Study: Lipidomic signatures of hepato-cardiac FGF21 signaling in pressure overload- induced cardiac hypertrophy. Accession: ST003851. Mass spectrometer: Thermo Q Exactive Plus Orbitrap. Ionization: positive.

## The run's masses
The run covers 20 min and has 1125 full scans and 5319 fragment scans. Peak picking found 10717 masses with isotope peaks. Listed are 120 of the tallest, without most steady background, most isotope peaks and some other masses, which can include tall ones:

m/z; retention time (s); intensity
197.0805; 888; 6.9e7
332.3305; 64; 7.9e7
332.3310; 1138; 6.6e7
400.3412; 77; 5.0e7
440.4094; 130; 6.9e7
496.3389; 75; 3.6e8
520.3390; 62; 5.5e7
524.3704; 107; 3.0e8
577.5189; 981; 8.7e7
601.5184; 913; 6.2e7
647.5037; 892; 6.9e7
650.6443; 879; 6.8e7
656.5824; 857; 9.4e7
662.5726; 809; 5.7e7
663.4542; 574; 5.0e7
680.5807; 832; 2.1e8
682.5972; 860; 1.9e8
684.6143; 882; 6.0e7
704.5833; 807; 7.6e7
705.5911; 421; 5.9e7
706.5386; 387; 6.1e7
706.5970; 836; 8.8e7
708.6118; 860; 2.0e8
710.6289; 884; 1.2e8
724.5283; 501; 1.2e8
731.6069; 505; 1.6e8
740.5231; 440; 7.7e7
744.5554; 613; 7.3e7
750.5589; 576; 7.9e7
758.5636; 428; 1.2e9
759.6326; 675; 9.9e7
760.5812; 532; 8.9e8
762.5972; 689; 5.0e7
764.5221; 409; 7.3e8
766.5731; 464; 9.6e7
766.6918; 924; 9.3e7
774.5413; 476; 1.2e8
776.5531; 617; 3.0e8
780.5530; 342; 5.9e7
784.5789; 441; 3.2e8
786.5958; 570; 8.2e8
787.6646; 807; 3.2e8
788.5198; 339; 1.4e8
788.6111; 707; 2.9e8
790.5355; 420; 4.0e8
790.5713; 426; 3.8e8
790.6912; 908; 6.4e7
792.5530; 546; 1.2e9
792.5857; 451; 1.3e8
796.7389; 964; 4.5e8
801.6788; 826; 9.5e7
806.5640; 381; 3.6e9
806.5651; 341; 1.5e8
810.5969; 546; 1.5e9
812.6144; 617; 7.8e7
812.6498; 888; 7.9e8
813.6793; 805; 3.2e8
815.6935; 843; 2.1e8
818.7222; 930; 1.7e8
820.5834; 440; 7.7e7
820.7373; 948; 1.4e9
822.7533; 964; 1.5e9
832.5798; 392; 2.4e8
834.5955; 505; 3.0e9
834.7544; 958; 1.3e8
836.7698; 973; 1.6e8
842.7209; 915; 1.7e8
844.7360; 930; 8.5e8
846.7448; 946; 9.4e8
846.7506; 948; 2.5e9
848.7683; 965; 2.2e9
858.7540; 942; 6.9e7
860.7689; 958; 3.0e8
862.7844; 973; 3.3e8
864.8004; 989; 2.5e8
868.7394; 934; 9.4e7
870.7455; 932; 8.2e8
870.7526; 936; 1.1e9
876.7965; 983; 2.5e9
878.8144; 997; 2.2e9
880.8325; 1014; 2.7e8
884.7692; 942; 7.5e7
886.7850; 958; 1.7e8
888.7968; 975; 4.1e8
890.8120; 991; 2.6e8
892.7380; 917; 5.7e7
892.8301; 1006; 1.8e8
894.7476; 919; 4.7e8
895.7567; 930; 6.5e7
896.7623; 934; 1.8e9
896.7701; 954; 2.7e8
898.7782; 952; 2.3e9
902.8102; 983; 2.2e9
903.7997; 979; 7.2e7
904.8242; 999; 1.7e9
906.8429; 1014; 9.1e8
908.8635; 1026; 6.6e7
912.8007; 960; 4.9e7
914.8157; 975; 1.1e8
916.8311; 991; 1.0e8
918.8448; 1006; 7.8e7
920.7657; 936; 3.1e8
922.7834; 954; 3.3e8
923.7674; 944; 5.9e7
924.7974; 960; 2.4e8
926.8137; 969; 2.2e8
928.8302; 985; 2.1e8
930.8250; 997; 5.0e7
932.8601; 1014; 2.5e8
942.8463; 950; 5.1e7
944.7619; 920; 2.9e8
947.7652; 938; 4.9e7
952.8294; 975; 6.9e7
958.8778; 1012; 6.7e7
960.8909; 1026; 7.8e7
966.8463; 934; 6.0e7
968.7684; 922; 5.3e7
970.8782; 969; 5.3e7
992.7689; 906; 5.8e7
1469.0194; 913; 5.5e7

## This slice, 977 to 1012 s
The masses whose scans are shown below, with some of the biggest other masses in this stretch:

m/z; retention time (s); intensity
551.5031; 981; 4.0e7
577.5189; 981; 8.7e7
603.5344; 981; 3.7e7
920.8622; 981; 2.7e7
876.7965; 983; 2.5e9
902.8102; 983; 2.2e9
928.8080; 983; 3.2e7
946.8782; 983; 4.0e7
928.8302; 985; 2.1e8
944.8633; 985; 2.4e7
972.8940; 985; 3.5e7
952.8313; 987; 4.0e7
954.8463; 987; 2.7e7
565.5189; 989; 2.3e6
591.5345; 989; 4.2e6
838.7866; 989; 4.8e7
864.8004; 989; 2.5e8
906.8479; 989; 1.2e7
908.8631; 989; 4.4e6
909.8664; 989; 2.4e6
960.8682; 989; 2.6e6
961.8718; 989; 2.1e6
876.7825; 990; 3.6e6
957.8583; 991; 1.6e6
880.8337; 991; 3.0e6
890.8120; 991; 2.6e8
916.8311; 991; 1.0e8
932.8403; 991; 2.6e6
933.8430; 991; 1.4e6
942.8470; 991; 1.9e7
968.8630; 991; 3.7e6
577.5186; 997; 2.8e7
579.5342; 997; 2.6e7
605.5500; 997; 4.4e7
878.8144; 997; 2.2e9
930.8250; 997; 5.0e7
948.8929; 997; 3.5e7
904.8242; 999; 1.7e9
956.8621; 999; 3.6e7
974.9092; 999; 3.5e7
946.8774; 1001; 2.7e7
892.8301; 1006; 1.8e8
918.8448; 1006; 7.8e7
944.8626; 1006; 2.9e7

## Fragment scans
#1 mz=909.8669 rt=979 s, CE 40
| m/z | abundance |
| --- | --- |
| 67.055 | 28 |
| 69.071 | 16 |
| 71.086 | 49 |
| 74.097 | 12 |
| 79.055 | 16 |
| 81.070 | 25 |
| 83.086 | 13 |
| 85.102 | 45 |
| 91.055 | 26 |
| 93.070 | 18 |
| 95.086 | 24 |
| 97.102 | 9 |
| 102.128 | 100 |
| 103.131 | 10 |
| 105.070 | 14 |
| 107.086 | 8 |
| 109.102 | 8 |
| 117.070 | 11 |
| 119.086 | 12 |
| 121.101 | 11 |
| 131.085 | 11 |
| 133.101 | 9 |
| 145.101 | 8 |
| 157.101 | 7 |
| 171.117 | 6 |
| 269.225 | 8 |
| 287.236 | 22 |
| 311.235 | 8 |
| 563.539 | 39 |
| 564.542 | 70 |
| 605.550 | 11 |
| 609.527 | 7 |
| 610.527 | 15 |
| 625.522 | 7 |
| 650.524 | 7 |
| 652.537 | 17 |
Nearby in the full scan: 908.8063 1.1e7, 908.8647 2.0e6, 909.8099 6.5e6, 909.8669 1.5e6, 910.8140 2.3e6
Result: Small ions: 157.101 C12H13+, 133.101 C10H13+, 131.085 C10H11+, 121.101 C9H13+, 119.086 C9H11+, 117.070 C9H9+, 109.102 C8H13+, 107.086 C8H11+, 105.070 C8H9+, 102.128 C6H16N+, 97.102 C7H13+, 95.086 C7H11+, 93.070 C7H9+, 91.055 C7H7+, 85.102 C6H13+, 83.086 C6H11+, 81.070 C6H9+, 79.055 C6H7+, 74.097 C4H12N+, 71.086 C5H11+, 69.071 C5H9+, 67.055 C5H7+. Often a marker: 91.055 (benzyl or tropylium); isomers are possible. The spectrum may be mixed.

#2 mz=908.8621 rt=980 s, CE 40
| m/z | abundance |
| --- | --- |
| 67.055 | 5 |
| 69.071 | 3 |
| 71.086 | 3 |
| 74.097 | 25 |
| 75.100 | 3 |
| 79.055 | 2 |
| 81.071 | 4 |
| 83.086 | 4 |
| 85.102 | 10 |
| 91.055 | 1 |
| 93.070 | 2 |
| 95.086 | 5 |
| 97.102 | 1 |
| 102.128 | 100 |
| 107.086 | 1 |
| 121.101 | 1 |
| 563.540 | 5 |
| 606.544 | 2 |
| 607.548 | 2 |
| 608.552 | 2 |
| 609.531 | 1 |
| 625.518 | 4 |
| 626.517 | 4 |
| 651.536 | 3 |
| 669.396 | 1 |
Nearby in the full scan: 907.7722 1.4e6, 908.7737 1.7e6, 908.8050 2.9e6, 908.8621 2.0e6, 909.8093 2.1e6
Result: Best ion formula, uncertain: C57H114NO6+. The spectrum may be mixed.
Peaks:
  563.540 C37H71O3+
  95.086 C7H11+
  85.102 C6H13+
  81.071 C6H9+
  67.055 C5H7+

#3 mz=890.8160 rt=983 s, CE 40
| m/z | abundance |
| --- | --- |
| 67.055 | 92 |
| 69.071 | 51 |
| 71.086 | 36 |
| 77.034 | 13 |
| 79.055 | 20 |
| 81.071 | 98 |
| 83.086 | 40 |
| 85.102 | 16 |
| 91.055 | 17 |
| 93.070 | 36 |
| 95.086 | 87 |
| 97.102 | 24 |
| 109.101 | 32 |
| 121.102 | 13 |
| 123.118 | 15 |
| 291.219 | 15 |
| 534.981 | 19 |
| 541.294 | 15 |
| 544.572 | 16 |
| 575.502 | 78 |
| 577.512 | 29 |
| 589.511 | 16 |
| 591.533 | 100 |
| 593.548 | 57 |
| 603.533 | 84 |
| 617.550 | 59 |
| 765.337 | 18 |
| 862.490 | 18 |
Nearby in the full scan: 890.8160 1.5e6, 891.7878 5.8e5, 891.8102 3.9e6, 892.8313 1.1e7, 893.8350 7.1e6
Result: Ion formula C56H108NO6+; adduct and structure open. Class: Glycerolipids.
Peaks:
  617.550 C40H73O4+
  603.533 C39H71O4+
  591.533 C38H71O4+
  589.511 C37H67NO4+•
  577.512 C36H67NO4+•
  575.502 C37H67O4+
  291.219 C15H31O5+
  123.118 C9H15+
  121.102 C9H13+
  109.101 C8H13+
  97.102 C7H13+
  95.086 C7H11+
  93.070 C7H9+
  91.055 C7H7+
  85.102 C6H13+
  83.086 C6H11+
  81.071 C6H9+
  79.055 C6H7+
  71.086 C5H11+
  69.071 C5H9+
  67.055 C5H7+

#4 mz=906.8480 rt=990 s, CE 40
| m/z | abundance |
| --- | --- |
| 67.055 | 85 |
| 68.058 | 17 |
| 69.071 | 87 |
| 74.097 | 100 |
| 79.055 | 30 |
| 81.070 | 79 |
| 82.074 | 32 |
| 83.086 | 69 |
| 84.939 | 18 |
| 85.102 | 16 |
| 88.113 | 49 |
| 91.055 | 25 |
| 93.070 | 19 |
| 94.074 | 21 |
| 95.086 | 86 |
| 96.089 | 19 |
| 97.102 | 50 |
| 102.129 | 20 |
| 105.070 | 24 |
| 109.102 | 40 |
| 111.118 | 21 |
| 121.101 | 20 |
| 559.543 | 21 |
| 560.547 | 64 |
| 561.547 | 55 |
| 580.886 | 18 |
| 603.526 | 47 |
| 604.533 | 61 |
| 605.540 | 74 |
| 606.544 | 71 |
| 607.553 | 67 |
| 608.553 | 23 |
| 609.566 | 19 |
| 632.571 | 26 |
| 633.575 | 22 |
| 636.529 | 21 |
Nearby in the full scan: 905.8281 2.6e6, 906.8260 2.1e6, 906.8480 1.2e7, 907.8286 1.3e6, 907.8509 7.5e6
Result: Ion formula C57H112NO6+; adduct and structure open. Class: Glycerolipids.
Peaks:
  633.575 C40H75NO4+•
  605.540 C38H71NO4+•
  559.543 C38H71O2+
  121.101 C9H13+
  111.118 C8H15+
  109.102 C8H13+
  105.070 C8H9+
  97.102 C7H13+
  95.086 C7H11+
  93.070 C7H9+
  91.055 C7H7+
  85.102 C6H13+
  83.086 C6H11+
  81.070 C6H9+
  79.055 C6H7+
  69.071 C5H9+
  67.055 C5H7+

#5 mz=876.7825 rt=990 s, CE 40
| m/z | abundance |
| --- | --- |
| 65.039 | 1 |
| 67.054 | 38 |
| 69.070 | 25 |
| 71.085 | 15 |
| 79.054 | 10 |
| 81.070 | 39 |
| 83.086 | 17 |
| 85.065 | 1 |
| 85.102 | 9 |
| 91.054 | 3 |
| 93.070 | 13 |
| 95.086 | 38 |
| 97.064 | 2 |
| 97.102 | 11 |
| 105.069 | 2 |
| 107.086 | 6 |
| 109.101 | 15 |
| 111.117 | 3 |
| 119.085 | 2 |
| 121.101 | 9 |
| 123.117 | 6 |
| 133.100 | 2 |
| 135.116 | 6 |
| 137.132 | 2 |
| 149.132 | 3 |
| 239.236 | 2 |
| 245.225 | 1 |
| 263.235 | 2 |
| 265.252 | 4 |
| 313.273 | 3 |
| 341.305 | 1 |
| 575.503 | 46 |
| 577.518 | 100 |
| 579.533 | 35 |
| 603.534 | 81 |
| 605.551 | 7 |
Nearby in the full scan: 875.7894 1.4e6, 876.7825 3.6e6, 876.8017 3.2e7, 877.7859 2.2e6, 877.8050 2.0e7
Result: Small ions: 123.117 C9H15+, 121.101 C9H13+, 109.101 C8H13+, 107.086 C8H11+, 97.102 C7H13+, 95.086 C7H11+, 93.070 C7H9+, 85.102 C6H13+, 83.086 C6H11+, 81.070 C6H9+, 79.054 C6H7+, 71.085 C5H11+, 69.070 C5H9+, 67.054 C5H7+. The spectrum may be mixed.

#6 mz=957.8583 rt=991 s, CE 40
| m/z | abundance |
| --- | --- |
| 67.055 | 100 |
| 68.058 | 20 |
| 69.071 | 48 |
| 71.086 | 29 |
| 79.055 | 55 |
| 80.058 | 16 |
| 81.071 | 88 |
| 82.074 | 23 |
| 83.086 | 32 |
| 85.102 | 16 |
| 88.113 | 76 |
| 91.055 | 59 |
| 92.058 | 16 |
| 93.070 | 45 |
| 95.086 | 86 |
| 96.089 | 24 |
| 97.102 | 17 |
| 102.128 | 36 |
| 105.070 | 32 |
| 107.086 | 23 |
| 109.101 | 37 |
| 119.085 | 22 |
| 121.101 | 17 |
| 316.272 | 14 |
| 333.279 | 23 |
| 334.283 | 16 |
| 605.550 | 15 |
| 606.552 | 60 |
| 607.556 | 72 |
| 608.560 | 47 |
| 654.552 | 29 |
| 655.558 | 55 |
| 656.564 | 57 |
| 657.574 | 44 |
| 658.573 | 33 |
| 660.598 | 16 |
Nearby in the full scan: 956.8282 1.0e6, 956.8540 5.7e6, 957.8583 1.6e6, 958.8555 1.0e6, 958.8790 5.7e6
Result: Ion formula C60H113N2O6+; adduct and structure open. Another ion of the same compound would help confirm this.
Peaks:
  660.598 C42H78NO4+
  657.574 C42H75NO4+•
  656.564 C42H74NO4+
  655.558 C42H73NO4+•
  608.560 C38H74NO4+
  333.279 C22H37O2+
  121.101 C9H13+
  119.085 C9H11+
  109.101 C8H13+
  107.086 C8H11+
  105.070 C8H9+
  102.128 C6H16N+
  97.102 C7H13+
  95.086 C7H11+
  93.070 C7H9+
  91.055 C7H7+
  88.113 C5H14N+
  85.102 C6H13+
  83.086 C6H11+
  81.071 C6H9+
  79.055 C6H7+
  71.086 C5H11+
  69.071 C5H9+
  67.055 C5H7+

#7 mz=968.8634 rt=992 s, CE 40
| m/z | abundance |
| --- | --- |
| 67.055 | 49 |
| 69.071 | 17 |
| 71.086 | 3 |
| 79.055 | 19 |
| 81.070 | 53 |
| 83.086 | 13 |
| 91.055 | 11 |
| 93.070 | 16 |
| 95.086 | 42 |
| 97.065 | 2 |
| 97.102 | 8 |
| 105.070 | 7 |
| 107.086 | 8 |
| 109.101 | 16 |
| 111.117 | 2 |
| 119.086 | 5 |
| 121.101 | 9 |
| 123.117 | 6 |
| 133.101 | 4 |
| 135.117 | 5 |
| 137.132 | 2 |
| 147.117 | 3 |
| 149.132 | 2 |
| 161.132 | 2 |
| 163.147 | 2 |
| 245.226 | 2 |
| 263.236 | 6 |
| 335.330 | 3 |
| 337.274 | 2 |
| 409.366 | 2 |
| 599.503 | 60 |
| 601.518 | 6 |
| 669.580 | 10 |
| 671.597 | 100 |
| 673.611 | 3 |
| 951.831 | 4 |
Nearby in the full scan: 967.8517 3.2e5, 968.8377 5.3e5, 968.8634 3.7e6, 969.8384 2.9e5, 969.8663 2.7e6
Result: C62H114NO6+; most likely C62H110O6 as [M+NH4]+. No structure assigned. Class: Glycerolipids.
Peaks:
  671.597 C44H79O4+
  669.580 C44H77O4+
  601.518 C39H69O4+
  599.503 C39H67O4+
  263.236 C18H31O+
  135.117 C10H15+
  133.101 C10H13+
  123.117 C9H15+
  121.101 C9H13+
  119.086 C9H11+
  109.101 C8H13+
  107.086 C8H11+
  105.070 C8H9+
  97.102 C7H13+
  95.086 C7H11+
  93.070 C7H9+
  91.055 C7H7+
  83.086 C6H11+
  81.070 C6H9+
  79.055 C6H7+
  69.071 C5H9+
  67.055 C5H7+

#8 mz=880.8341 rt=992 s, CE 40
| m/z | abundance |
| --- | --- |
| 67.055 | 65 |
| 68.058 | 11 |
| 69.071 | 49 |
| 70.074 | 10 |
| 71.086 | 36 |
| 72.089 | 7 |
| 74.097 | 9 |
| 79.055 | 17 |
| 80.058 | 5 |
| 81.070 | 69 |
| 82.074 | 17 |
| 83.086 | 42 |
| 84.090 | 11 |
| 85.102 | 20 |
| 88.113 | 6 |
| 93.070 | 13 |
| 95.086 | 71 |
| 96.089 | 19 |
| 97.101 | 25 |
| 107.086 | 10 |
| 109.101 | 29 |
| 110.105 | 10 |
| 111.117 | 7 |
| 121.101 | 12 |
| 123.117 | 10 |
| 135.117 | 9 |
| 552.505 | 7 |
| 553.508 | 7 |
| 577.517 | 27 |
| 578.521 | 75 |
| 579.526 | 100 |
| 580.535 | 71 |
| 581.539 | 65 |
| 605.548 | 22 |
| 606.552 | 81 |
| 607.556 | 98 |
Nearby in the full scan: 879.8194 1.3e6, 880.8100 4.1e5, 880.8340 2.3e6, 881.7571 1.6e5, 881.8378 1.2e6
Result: Ion formula C55H110NO6+; adduct and structure open. Class: Glycerolipids.
Peaks:
  580.535 C36H70NO4+
  135.117 C10H15+
  123.117 C9H15+
  121.101 C9H13+
  111.117 C8H15+
  109.101 C8H13+
  107.086 C8H11+
  97.101 C7H13+
  95.086 C7H11+
  93.070 C7H9+
  85.102 C6H13+
  83.086 C6H11+
  81.070 C6H9+
  79.055 C6H7+
  71.086 C5H11+
  69.071 C5H9+
  67.055 C5H7+

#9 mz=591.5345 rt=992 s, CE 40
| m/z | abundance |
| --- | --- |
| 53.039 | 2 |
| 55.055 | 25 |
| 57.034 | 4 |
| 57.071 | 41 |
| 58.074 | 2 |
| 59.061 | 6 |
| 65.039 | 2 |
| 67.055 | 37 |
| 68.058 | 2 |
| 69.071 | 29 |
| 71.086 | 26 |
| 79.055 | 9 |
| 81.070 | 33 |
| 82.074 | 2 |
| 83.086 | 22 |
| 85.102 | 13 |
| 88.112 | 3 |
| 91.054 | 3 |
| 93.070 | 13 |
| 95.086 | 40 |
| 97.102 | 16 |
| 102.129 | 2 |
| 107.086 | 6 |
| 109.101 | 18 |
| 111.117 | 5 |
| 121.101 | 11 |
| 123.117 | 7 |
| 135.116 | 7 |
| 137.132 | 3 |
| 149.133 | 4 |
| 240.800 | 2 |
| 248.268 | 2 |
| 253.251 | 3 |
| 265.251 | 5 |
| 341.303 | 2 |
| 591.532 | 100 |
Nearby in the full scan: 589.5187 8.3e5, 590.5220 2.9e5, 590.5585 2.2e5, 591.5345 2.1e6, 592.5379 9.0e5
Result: C38H71O4+; most likely C38H72O5 as [M+H-H2O]+. No structure assigned. Class: Glycerolipids.
Peaks:
  591.532 C38H71O4+ precursor
  149.133 C11H17+
  137.132 C10H17+
  135.116 C10H15+
  123.117 C9H15+
  121.101 C9H13+
  111.117 C8H15+
  109.101 C8H13+
  107.086 C8H11+
  97.102 C7H13+
  95.086 C7H11+
  93.070 C7H9+
  91.054 C7H7+
  85.102 C6H13+
  83.086 C6H11+
  81.070 C6H9+
  79.055 C6H7+
  71.086 C5H11+
  69.071 C5H9+
  67.055 C5H7+
  65.039 C5H5+
  57.071 C4H9+
  57.034 C3H5O+
  55.055 C4H7+
  53.039 C4H5+

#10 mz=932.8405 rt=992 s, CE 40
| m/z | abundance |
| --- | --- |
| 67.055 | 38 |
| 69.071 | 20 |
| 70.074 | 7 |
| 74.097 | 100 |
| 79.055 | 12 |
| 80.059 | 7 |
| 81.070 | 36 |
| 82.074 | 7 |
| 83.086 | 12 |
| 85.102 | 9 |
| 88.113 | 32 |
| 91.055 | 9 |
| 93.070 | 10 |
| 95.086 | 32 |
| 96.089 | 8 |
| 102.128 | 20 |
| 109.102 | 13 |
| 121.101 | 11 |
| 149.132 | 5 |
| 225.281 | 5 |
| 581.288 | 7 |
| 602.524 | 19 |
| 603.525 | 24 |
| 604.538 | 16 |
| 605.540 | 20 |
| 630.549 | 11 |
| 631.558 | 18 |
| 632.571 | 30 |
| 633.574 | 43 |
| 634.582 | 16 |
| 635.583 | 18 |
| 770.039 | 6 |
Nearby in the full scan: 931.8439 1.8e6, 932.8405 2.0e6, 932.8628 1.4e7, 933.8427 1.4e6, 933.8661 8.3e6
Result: Small ions: 149.132 C11H17+, 121.101 C9H13+, 109.102 C8H13+, 102.128 C6H16N+, 95.086 C7H11+, 93.070 C7H9+, 91.055 C7H7+, 88.113 C5H14N+, 85.102 C6H13+, 83.086 C6H11+, 81.070 C6H9+, 79.055 C6H7+, 74.097 C4H12N+, 69.071 C5H9+, 67.055 C5H7+. The spectrum may be mixed.

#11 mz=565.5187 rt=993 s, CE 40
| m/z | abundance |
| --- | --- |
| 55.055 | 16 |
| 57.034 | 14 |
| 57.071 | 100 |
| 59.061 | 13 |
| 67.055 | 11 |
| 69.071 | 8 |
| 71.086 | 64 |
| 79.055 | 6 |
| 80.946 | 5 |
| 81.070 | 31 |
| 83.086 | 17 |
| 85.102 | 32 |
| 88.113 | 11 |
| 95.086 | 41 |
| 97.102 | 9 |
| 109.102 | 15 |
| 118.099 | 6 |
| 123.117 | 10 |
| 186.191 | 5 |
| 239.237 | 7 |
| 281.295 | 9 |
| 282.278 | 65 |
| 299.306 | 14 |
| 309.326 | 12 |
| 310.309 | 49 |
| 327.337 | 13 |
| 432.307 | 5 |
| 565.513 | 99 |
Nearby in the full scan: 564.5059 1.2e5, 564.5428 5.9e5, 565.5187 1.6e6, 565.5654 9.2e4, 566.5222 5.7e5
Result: Small ions: 123.117 C9H15+, 118.099 C4H12N3O+, 109.102 C8H13+, 97.102 C7H13+, 95.086 C7H11+, 88.113 C5H14N+, 85.102 C6H13+, 83.086 C6H11+, 81.070 C6H9+, 79.055 C6H7+, 71.086 C5H11+, 69.071 C5H9+, 67.055 C5H7+, 59.061 C2H7N2+, 57.071 C4H9+, 57.034 C3H5O+, 55.055 C4H7+.

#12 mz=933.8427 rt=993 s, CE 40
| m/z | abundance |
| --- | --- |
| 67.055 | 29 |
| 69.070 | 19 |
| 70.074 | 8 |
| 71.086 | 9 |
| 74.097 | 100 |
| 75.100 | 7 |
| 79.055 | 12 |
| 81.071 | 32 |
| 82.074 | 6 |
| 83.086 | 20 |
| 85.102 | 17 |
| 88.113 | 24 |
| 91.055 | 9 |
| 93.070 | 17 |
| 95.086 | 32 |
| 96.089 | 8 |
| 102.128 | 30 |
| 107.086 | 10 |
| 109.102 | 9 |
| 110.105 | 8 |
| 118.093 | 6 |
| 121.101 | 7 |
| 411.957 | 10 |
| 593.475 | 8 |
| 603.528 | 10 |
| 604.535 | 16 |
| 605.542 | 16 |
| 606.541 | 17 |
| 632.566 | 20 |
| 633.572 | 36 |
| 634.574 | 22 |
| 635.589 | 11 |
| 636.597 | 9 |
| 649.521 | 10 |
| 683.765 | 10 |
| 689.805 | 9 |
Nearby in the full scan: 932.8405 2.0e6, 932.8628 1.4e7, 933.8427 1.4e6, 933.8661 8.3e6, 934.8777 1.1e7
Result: Small ions: 121.101 C9H13+, 109.102 C8H13+, 107.086 C8H11+, 102.128 C6H16N+, 95.086 C7H11+, 93.070 C7H9+, 91.055 C7H7+, 88.113 C5H14N+, 85.102 C6H13+, 83.086 C6H11+, 81.071 C6H9+, 79.055 C6H7+, 74.097 C4H12N+, 71.086 C5H11+, 69.070 C5H9+, 67.055 C5H7+. The spectrum may be mixed.

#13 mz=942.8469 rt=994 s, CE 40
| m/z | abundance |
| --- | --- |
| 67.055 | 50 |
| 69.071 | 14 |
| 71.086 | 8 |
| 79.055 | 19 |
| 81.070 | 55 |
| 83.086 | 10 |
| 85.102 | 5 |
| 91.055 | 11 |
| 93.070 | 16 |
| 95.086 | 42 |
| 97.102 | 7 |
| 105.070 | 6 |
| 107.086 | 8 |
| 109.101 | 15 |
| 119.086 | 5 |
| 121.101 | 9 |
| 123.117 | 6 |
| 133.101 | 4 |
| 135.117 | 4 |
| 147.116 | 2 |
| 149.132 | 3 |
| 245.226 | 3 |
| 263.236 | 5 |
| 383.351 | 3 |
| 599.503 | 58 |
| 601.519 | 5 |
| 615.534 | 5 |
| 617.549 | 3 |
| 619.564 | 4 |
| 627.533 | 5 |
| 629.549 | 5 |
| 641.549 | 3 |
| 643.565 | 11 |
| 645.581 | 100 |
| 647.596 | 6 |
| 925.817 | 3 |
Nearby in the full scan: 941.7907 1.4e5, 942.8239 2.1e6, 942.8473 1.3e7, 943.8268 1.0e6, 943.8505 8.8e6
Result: Level 3: TG 57:4 | C60H108O6 | [M+NH4]+. Only the total of carbons and double bonds is known.
Peaks:
  647.596 C42H79O4+
  645.581 C42H77O4+
  643.565 C42H75O4+
  629.549 C41H73O4+
  627.533 C41H71O4+
  615.534 C40H71O4+
  601.519 C39H69O4+
  599.503 C39H67O4+
  135.117 C10H15+
  133.101 C10H13+
  123.117 C9H15+
  121.101 C9H13+
  119.086 C9H11+
  109.101 C8H13+
  107.086 C8H11+
  105.070 C8H9+
  97.102 C7H13+
  95.086 C7H11+
  93.070 C7H9+
  91.055 C7H7+
  85.102 C6H13+
  83.086 C6H11+
  81.070 C6H9+
  79.055 C6H7+
  71.086 C5H11+
  69.071 C5H9+
  67.055 C5H7+

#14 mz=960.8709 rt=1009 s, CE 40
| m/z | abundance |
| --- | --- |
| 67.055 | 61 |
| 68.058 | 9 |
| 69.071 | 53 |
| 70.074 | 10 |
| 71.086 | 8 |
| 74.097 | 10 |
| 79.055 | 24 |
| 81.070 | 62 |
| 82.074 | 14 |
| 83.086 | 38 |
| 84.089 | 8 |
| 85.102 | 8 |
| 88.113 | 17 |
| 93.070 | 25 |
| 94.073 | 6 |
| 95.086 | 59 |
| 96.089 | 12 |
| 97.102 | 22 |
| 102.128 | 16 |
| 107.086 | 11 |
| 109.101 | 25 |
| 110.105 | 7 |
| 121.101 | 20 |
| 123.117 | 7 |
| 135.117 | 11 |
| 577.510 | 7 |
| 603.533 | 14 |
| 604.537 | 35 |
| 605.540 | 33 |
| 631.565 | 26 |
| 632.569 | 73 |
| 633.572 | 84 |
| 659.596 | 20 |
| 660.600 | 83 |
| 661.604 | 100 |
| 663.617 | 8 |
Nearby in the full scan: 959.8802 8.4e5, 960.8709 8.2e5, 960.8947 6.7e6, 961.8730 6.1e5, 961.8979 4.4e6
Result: Small ions: 135.117 C10H15+, 123.117 C9H15+, 121.101 C9H13+, 109.101 C8H13+, 107.086 C8H11+, 102.128 C6H16N+, 97.102 C7H13+, 95.086 C7H11+, 93.070 C7H9+, 88.113 C5H14N+, 85.102 C6H13+, 83.086 C6H11+, 81.070 C6H9+, 79.055 C6H7+, 74.097 C4H12N+, 71.086 C5H11+, 69.071 C5H9+, 67.055 C5H7+. The spectrum may be mixed.

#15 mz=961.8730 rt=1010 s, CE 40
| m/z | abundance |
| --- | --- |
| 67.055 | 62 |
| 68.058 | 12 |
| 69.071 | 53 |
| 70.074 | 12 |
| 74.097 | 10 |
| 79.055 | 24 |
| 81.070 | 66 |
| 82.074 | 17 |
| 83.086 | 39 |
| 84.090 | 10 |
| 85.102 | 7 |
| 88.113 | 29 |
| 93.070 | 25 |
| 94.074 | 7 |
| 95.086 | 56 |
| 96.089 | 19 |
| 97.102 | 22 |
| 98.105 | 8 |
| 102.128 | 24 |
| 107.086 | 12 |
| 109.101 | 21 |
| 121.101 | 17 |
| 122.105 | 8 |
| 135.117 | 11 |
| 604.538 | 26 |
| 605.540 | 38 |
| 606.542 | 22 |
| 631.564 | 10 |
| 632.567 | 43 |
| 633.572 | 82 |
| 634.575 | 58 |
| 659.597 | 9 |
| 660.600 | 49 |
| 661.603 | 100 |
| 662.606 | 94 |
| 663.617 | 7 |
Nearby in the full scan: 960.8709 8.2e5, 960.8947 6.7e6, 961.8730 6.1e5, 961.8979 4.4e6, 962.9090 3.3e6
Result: Small ions: 135.117 C10H15+, 121.101 C9H13+, 109.101 C8H13+, 107.086 C8H11+, 102.128 C6H16N+, 97.102 C7H13+, 95.086 C7H11+, 93.070 C7H9+, 88.113 C5H14N+, 85.102 C6H13+, 83.086 C6H11+, 81.070 C6H9+, 79.055 C6H7+, 74.097 C4H12N+, 69.071 C5H9+, 67.055 C5H7+. The spectrum may be mixed.

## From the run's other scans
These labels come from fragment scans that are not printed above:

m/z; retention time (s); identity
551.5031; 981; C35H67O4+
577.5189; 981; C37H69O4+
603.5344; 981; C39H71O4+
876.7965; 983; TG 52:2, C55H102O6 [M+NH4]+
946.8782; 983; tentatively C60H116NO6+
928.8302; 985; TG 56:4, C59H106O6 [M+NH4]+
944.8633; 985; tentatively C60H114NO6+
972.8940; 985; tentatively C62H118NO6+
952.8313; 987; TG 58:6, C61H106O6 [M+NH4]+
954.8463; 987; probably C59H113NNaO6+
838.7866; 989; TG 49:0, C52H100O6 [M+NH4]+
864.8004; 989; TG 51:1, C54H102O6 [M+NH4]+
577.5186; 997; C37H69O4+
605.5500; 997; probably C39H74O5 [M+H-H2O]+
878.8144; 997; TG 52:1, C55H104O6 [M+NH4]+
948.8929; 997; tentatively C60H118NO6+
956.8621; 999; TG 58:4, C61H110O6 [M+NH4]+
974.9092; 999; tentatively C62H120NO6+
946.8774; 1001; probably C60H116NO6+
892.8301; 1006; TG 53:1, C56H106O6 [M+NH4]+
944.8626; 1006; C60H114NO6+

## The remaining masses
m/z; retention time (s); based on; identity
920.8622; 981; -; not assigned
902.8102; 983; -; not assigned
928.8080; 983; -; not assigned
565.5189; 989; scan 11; not assigned
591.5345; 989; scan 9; probably C38H72O5 [M+H-H2O]+
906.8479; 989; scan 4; C57H112NO6+
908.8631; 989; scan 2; tentatively C57H114NO6+ (the spectrum may be mixed)
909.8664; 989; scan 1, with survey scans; probably an isotope peak of 908.8631
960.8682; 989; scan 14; not assigned
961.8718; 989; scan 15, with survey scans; probably an isotope peak of 960.8682
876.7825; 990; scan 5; not assigned
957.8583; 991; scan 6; probably C60H113N2O6+
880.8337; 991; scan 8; C55H110NO6+
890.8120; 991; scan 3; C56H108NO6+
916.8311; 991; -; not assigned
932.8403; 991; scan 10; not assigned
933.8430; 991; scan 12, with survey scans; probably an isotope peak of 932.8403
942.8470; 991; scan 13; TG 57:4, C60H108O6 [M+NH4]+
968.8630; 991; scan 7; probably C62H110O6 [M+NH4]+
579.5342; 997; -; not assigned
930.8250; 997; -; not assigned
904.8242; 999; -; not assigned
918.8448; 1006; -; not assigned